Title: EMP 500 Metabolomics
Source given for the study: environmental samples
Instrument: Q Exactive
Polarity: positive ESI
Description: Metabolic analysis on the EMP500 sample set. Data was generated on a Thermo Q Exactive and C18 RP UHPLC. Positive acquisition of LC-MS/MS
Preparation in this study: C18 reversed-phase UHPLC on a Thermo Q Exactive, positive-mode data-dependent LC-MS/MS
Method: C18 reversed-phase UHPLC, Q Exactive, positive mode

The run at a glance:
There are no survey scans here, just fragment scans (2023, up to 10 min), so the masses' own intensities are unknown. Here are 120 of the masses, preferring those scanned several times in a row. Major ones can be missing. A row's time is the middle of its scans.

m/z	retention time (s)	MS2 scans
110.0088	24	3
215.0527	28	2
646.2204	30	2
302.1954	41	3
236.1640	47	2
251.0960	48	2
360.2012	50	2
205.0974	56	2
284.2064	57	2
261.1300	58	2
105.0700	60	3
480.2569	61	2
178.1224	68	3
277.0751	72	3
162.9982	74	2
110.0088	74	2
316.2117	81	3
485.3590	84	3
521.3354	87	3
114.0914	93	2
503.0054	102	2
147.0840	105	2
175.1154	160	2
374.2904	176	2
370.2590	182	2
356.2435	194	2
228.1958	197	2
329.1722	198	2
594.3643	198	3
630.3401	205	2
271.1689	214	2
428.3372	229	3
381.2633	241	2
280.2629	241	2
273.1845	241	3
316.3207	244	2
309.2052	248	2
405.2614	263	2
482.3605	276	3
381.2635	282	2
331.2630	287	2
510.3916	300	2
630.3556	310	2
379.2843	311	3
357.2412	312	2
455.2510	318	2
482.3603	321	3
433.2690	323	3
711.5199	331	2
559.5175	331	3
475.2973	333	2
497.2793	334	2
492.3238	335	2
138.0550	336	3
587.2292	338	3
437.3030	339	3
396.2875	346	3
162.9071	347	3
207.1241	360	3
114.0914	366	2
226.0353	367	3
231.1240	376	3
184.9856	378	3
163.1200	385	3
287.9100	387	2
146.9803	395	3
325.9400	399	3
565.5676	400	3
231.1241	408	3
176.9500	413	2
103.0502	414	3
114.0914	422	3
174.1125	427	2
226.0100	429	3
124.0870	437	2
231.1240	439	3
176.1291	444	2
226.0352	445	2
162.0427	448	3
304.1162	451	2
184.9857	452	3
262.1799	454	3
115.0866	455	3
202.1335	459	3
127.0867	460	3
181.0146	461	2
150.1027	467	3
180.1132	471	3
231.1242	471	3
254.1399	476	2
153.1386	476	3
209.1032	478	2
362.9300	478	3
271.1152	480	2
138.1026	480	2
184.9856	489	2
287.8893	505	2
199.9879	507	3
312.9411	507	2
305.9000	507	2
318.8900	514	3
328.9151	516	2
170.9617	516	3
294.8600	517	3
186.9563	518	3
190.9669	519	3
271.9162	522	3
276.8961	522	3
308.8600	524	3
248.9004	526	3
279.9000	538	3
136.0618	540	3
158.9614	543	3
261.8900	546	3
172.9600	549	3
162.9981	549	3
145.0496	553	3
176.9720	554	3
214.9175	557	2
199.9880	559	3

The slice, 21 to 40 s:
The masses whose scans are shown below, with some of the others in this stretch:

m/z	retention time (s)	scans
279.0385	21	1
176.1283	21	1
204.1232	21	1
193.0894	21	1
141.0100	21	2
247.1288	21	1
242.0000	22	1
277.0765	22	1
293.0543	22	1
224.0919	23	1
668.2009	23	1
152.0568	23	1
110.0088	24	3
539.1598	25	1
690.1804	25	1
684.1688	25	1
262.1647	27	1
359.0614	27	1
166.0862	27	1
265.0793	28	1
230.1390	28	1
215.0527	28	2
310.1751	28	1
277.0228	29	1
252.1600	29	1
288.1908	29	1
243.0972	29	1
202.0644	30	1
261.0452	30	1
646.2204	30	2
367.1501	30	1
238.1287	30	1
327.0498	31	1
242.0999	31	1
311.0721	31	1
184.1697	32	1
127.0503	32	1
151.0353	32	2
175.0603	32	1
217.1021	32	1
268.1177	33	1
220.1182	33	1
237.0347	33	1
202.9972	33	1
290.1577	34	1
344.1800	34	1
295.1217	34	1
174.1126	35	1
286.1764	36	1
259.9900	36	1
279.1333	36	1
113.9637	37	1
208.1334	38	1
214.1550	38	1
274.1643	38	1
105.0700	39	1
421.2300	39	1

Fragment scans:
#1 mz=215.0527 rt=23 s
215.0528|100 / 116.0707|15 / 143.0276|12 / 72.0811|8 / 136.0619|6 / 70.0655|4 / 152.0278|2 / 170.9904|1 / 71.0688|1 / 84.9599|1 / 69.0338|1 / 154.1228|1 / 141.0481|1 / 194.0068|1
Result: By mass alone: 136.0619 C5H6N5+, 69.0338 C4H5O+. Formula: undetermined. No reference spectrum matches.

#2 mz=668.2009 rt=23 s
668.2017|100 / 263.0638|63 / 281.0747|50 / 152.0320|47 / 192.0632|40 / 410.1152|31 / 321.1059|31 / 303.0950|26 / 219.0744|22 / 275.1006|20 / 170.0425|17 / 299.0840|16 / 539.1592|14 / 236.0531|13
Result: Precursor loses C5H7NO3 to 539.1592. C25H35N5NaO15+; most likely C25H35N5O15 as [M+Na]+. No structure assigned. Estimated probability 0.89. Likely class: Carboxylic acids and derivatives. Another ion of the same compound would help confirm this.

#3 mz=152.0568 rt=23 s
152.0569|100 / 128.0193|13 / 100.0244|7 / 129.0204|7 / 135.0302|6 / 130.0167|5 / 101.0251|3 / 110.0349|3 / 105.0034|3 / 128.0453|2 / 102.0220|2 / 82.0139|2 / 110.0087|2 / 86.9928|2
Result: Precursor loses NH3 to 135.0302. Composition C5H6N5O+; not identified further.

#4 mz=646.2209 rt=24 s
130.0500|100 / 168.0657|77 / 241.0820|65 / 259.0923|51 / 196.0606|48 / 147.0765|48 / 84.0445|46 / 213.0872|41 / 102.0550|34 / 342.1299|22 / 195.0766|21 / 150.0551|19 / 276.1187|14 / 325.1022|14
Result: Assigned product ions: 241.0820 C10H13N2O5+, 168.0657 C8H10NO3+, 130.0500 C5H8NO3+. C25H36N5O15+; most likely C25H35N5O15 as [M+H]+. No structure assigned. Estimated probability 0.95. Likely class: Carboxylic acids and derivatives.

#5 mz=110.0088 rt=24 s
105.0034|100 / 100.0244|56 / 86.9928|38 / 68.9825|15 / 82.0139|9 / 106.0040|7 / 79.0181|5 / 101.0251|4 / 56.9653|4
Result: Probably not a sample metabolite as such: magnesium adduct ion, MgC3H4NO2+. Estimated probability 0.96.

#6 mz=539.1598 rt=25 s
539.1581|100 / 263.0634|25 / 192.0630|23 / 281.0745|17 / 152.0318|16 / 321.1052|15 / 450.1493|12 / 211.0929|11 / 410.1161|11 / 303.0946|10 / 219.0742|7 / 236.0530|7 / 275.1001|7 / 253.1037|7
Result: Precursor loses C5H7NO3 to 410.1161. Peaks explained: 211.0929 C6H15N2O6+, 192.0630 C8H11NNaO3+, 152.0318 C5H7NNaO3+. Best ion formula, uncertain: C20H28N4NaO12+. Estimated probability 0.66.

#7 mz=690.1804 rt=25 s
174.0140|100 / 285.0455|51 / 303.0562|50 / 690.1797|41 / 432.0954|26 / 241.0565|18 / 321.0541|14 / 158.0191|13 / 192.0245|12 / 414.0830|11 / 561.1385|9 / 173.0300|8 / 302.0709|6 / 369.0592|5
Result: Comes out with scan 2, and together they fit one molecule, C25H35N5O15, as [M+Na]+ there and [M+2Na-H]+ here. Going by this scan only: Best ion formula, uncertain: C22H38N5O16P2+. Another ion of the same compound would help confirm this. Estimated probability 0.65.

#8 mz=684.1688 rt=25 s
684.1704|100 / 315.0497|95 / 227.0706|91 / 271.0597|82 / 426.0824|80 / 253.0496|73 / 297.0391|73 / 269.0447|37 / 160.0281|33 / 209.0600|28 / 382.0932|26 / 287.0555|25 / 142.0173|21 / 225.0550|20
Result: Ranked ion formulas (unconfirmed): C29H35NO16P+ 0.60. Under C29H35NO16P+: assigned ions: 315.0497 C16H11O7+, 271.0597 C15H11O5+, 227.0706 C14H11O3+. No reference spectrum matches.

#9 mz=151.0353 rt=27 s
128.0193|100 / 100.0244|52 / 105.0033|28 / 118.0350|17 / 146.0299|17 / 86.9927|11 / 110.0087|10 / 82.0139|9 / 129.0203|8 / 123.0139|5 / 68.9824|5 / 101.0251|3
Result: Probably not a sample metabolite as such: magnesium adduct ion, MgC5H7N2O2+. Estimated probability 0.79.

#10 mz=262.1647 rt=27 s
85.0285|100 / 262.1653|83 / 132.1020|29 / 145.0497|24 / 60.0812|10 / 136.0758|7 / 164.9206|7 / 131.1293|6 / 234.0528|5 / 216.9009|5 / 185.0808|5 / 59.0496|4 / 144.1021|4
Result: Assigned ions: 145.0497 C6H9O4+, 132.1020 C6H14NO2+, 85.0285 C4H5O2+. Fragments are those of a acylcarnitine. Mass fits CAR 5:0;O, C12H23NO5, as [M+H]+.

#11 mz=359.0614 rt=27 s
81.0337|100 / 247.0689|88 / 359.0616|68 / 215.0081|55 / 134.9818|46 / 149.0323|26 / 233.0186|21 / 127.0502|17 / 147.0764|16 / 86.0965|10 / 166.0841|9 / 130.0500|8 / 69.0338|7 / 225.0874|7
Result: Fragment formulas: 149.0323 C5H6N2NaO2+, 147.0764 C5H11N2O3+, 134.9818 CH5NaO4P+, 127.0502 C5H7N2O2+, 86.0965 C5H12N+, 81.0337 C5H5O+. C11H17N2NaO8P+; most likely C11H17N2O8P as [M+Na]+. No structure assigned. Estimated probability 0.93.
Chance of each structure for C11H17N2O8P [M+Na]+: COP(=O)(O)OC1CC(n2cc(C)c(=O)[nH]c2=O)OC1CO, p=0.18 | Cc1cn(C2CC(O)C(C)(OCP(=O)(O)O)O2)c(=O)[nH]c1=O, p=0.04 | none of these, p=0.78

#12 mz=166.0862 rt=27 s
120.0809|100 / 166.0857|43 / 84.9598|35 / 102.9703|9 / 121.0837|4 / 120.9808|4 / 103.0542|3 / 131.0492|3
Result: Precursor loses CH2O2 to 120.0809. Likely Phenylalanine, NC(Cc1ccccc1)C(=O)O (C9H11NO2, [M+H]+). Estimated probability 0.83.
Chance of each structure for C9H11NO2 [M+H]+: Phenylalanine, NC(Cc1ccccc1)C(=O)O, p=0.83 | none of these, p=0.17

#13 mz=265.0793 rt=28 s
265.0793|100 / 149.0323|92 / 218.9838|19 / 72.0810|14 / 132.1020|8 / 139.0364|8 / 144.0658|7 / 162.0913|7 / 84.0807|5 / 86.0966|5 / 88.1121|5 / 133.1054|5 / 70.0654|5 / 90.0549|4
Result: Assigned product ions: 149.0323 C5H6N2NaO2+, 139.0364 C5H8NaO3+, 72.0810 C4H10N+. [M+Na]+ of C10H14N2O5; probably Thymidine, Cc1cn(C2CC(O)C(CO)O2)c(=O)[nH]c1=O or a near isomer. Estimated probability 0.70. Likely class: Pyrimidine nucleosides.
Chance of each structure for C10H14N2O5 [M+Na]+: Thymidine, Cc1cn(C2CC(O)C(CO)O2)c(=O)[nH]c1=O, p=0.46 | Cc1cn(C2OCC(O)C2CO)c(=O)nc1O, p=0.04 | none of these, p=0.50

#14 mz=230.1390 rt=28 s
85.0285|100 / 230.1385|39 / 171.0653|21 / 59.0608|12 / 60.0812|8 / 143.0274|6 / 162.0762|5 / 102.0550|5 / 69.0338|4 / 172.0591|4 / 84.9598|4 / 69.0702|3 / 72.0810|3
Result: Assigned ions: 171.0653 C8H11O4+, 162.0762 C6H12NO4+, 102.0550 C4H8NO2+, 85.0285 C4H5O2+, 69.0338 C4H5O+, 60.0812 C3H10N+. CAR 4:1, C11H19NO4, [M+H]+; acylcarnitine by its class-specific fragments.

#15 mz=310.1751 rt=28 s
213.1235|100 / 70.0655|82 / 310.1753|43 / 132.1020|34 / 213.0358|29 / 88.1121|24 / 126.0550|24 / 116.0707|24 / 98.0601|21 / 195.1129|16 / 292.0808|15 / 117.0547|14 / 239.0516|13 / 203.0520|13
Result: Best ion formula, uncertain: C15H24N3O4+. Estimated probability 0.59.
Chance of each structure for C15H23N3O4 [M+H]+: Pro-Pro-Pro, O=C(O)C1CCCN1C(=O)C1CCCN1C(=O)C1CCCN1, p=0.38 | CC=C(NC(=O)C1CCCN1C(=O)C1CCCN1)C(=O)OC (in silico), p=0.03 | none of these, p=0.59

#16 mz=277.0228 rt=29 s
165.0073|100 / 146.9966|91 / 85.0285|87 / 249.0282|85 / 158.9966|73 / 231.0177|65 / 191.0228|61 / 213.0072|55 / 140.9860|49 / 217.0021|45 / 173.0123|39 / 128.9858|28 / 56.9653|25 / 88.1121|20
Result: Likely metal adduct ion. Estimated probability 0.65.

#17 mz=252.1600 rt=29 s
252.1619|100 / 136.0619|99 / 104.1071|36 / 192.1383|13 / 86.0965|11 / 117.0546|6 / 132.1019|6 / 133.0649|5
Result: Precursor loses C2H4O2 to 192.1383. By mass alone: 117.0546 C5H9O3+, 104.1071 C5H14NO+, 86.0965 C5H12N+. Formula: undetermined. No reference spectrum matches.

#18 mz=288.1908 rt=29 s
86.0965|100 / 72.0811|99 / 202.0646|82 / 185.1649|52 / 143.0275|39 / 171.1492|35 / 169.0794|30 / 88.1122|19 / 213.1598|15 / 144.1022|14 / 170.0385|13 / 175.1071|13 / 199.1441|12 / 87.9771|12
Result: Precursor loses C2H5NO2 to 213.1598. C13H26N3O4+; most likely C13H25N3O4 as [M+H]+. No structure assigned. This scan alone may not settle the call. Estimated probability 0.78.
Chance of each structure for C13H25N3O4 [M+H]+: Ile-Val-Gly, CCC(C)C(N)C(=O)NC(C(=O)NCC(=O)O)C(C)C, p=0.31 | Val-Ile-Gly, CCC(C)C(NC(=O)C(N)C(C)C)C(=O)NCC(=O)O, p=0.03 | none of these, p=0.66

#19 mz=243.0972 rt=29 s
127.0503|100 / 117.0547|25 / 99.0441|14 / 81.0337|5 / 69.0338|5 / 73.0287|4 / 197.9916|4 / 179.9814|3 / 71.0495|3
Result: Elutes with scan 13, and together they fit one molecule, C10H14N2O5, as [M+Na]+ there and [M+H]+ here. Fragment formulas: 127.0503 C5H7N2O2+, 117.0547 C5H9O3+. C10H14N2O5, seen as [M+H]+. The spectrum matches Thymidine, Cc1cn(C2CC(O)C(CO)O2)c(=O)[nH]c1=O (MSI level 2). Compound class: Pyrimidine nucleosides.

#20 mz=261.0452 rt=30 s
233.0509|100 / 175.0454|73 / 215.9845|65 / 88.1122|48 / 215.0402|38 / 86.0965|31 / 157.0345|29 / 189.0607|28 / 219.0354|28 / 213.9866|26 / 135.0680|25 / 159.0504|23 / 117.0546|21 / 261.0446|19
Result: Precursor loses CO to 233.0509, C2H2O to 219.0354, CH2O2 to 215.0402, C3H2O3 to 175.0454. Formula: undetermined. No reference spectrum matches.

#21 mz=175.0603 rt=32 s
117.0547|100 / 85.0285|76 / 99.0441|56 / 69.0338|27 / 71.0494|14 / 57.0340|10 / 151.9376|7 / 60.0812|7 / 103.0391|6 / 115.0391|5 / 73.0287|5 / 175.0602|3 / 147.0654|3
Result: Assigned product ions: 117.0547 C5H9O3+, 85.0285 C4H5O2+. Composition C7H11O5+; not identified further. Estimated probability 0.99.

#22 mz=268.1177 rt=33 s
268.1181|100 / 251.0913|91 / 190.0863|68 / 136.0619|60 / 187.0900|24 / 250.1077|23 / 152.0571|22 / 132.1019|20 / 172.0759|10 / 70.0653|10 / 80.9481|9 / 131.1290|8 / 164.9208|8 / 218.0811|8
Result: Precursor loses NH3 to 251.0913, H2O to 250.1077. Fragments: 251.0913 C13H15O5+, 250.1077 C13H16NO4+, 190.0863 C11H12NO2+, 172.0759 C11H10NO+, 132.1019 C6H14NO2+, 70.0653 C4H8N+. Best ion formula, uncertain: C13H18NO5+. Estimated probability 0.58.

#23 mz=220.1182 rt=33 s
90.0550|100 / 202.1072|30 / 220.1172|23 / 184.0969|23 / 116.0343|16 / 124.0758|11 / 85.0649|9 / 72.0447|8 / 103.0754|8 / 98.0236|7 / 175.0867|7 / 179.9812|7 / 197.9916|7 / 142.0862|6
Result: Losses: H2O (water) to 202.1072, H4O2 (two waters) to 184.0969. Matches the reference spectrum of pantothenic acid. Formula C9H17NO5, ion [M+H]+, structure CC(C)(CO)C(O)C(=O)NCCC(=O)O. Compound class: Organooxygen compounds.

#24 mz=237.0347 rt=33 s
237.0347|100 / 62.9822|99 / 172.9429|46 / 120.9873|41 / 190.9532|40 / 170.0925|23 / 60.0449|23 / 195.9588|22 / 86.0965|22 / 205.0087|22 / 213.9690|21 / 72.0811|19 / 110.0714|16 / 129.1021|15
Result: Precursor loses CH4O to 205.0087. Formula: undetermined. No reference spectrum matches.

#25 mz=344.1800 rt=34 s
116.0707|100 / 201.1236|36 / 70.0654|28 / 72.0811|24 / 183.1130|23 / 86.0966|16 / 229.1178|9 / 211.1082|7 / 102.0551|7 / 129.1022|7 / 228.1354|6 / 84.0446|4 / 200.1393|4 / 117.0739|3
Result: Fragments: 201.1236 C9H17N2O3+, 116.0707 C5H10NO2+. C15H26N3O6+; most likely C15H25N3O6 as [M+H]+. No structure assigned. Estimated probability 0.96. Likely class: Carboxylic acids and derivatives.
Chance of each structure for C15H25N3O6 [M+H]+: Val-Glu-Pro, CC(C)C(N)C(=O)NC(CCC(=O)O)C(=O)N1CCCC1C(=O)O, p=0.38 | Glu-Val-Pro, CC(C)C(NC(=O)C(N)CCC(=O)O)C(=O)N1CCCC1C(=O)O, p=0.11 | none of these, p=0.51

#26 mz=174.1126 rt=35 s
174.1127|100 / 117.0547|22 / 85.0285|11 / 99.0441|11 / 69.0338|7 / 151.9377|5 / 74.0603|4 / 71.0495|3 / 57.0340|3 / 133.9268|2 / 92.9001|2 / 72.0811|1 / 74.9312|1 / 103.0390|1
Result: Assigned ions: 117.0547 C5H9O3+, 85.0285 C4H5O2+. Best ion formula, uncertain: C8H16NO3+. Estimated probability 0.65.

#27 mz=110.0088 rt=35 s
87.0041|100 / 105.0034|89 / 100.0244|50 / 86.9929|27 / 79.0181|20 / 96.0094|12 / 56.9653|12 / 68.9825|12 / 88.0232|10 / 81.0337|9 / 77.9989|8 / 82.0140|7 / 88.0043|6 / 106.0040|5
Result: Probably not a sample metabolite as such: magnesium adduct ion, MgC3H4NO2+. Estimated probability 0.94.

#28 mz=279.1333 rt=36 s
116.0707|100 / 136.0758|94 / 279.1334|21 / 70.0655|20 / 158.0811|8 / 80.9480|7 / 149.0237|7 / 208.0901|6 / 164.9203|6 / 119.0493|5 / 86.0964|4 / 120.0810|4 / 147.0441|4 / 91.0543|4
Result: Peaks explained: 136.0758 C8H10NO+, 116.0707 C5H10NO2+. [M+H]+, C14H18N2O4, C1CCC(C(=O)O)N1C(=O)C(N)Cc1ccc(O)cc1, tyrosyl-proline [level 2] Stereochemistry is not determined. Belongs to Carboxylic acids and derivatives.

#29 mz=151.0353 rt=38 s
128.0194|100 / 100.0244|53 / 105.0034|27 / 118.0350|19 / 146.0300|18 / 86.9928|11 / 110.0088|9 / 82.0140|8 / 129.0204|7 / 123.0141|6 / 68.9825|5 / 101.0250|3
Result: Probably not a sample metabolite as such: magnesium adduct ion, MgC5H7N2O2+. Estimated probability 0.79.

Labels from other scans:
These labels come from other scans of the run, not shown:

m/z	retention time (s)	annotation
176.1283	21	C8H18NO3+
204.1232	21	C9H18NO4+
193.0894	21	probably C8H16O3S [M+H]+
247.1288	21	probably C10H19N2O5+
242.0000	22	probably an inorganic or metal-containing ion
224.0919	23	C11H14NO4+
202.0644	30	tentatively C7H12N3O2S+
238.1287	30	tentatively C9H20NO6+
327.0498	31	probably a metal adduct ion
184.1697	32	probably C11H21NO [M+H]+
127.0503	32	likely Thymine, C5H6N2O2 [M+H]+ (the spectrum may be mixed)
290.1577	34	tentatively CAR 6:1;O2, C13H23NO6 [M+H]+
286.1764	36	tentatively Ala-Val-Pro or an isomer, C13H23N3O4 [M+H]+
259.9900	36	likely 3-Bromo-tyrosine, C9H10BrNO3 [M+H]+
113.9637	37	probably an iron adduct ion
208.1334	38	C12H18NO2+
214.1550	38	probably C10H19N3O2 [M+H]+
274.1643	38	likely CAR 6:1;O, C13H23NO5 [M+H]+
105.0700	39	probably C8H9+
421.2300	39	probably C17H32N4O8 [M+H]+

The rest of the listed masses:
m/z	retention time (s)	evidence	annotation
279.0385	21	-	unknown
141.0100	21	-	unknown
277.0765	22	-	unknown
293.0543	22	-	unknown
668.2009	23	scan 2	probably C25H35N5O15 [M+Na]+
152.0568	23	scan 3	probably C5H6N5O+
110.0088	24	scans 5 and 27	probably a magnesium adduct ion
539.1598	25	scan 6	tentatively C20H28N4NaO12+
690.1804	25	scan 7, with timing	tentatively C22H38N5O16P2+, though it may just be [M+2Na-H]+ of the molecule that gives 668.2009 (C25H35N5O15)
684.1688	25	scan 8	unknown
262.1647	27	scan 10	CAR 5:0;O, C12H23NO5 [M+H]+
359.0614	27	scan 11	probably C11H17N2O8P [M+Na]+
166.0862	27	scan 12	likely Phenylalanine, C9H11NO2 [M+H]+
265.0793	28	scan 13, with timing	probably [M+Na]+ of the molecule that gives 243.0972 (putatively Thymidine)
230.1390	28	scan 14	CAR 4:1, C11H19NO4 [M+H]+
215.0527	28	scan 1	unknown
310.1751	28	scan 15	tentatively C15H24N3O4+
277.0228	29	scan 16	probably a metal adduct ion
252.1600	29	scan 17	unknown
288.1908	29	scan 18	probably C13H25N3O4 [M+H]+
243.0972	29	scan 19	putatively Thymidine, C10H14N2O5 [M+H]+
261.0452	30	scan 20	unknown
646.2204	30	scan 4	probably C25H35N5O15 [M+H]+
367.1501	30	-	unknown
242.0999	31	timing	probably [M+Na]+ of the molecule that gives 220.1182 (putatively pantothenic acid)
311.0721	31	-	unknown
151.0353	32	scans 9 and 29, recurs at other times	probably a magnesium adduct ion (perhaps background, or a peak's tail)
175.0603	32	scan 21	C7H11O5+
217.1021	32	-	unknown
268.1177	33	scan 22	tentatively C13H18NO5+
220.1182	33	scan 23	putatively pantothenic acid, C9H17NO5 [M+H]+
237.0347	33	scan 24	unknown
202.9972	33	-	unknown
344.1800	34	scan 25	probably C15H25N3O6 [M+H]+
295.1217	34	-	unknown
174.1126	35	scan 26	tentatively C8H16NO3+
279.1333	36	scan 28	putatively tyrosyl-proline, C14H18N2O4 [M+H]+

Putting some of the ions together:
- At 29 s, 2 masses probably come from one molecule, putatively Thymidine (C10H14N2O5): 243.0972 [M+H]+ and 265.0793 [M+Na]+.
- At 33 s, 2 masses probably come from one molecule, putatively pantothenic acid (C9H17NO5): 220.1182 [M+H]+ and 242.0999 [M+Na]+.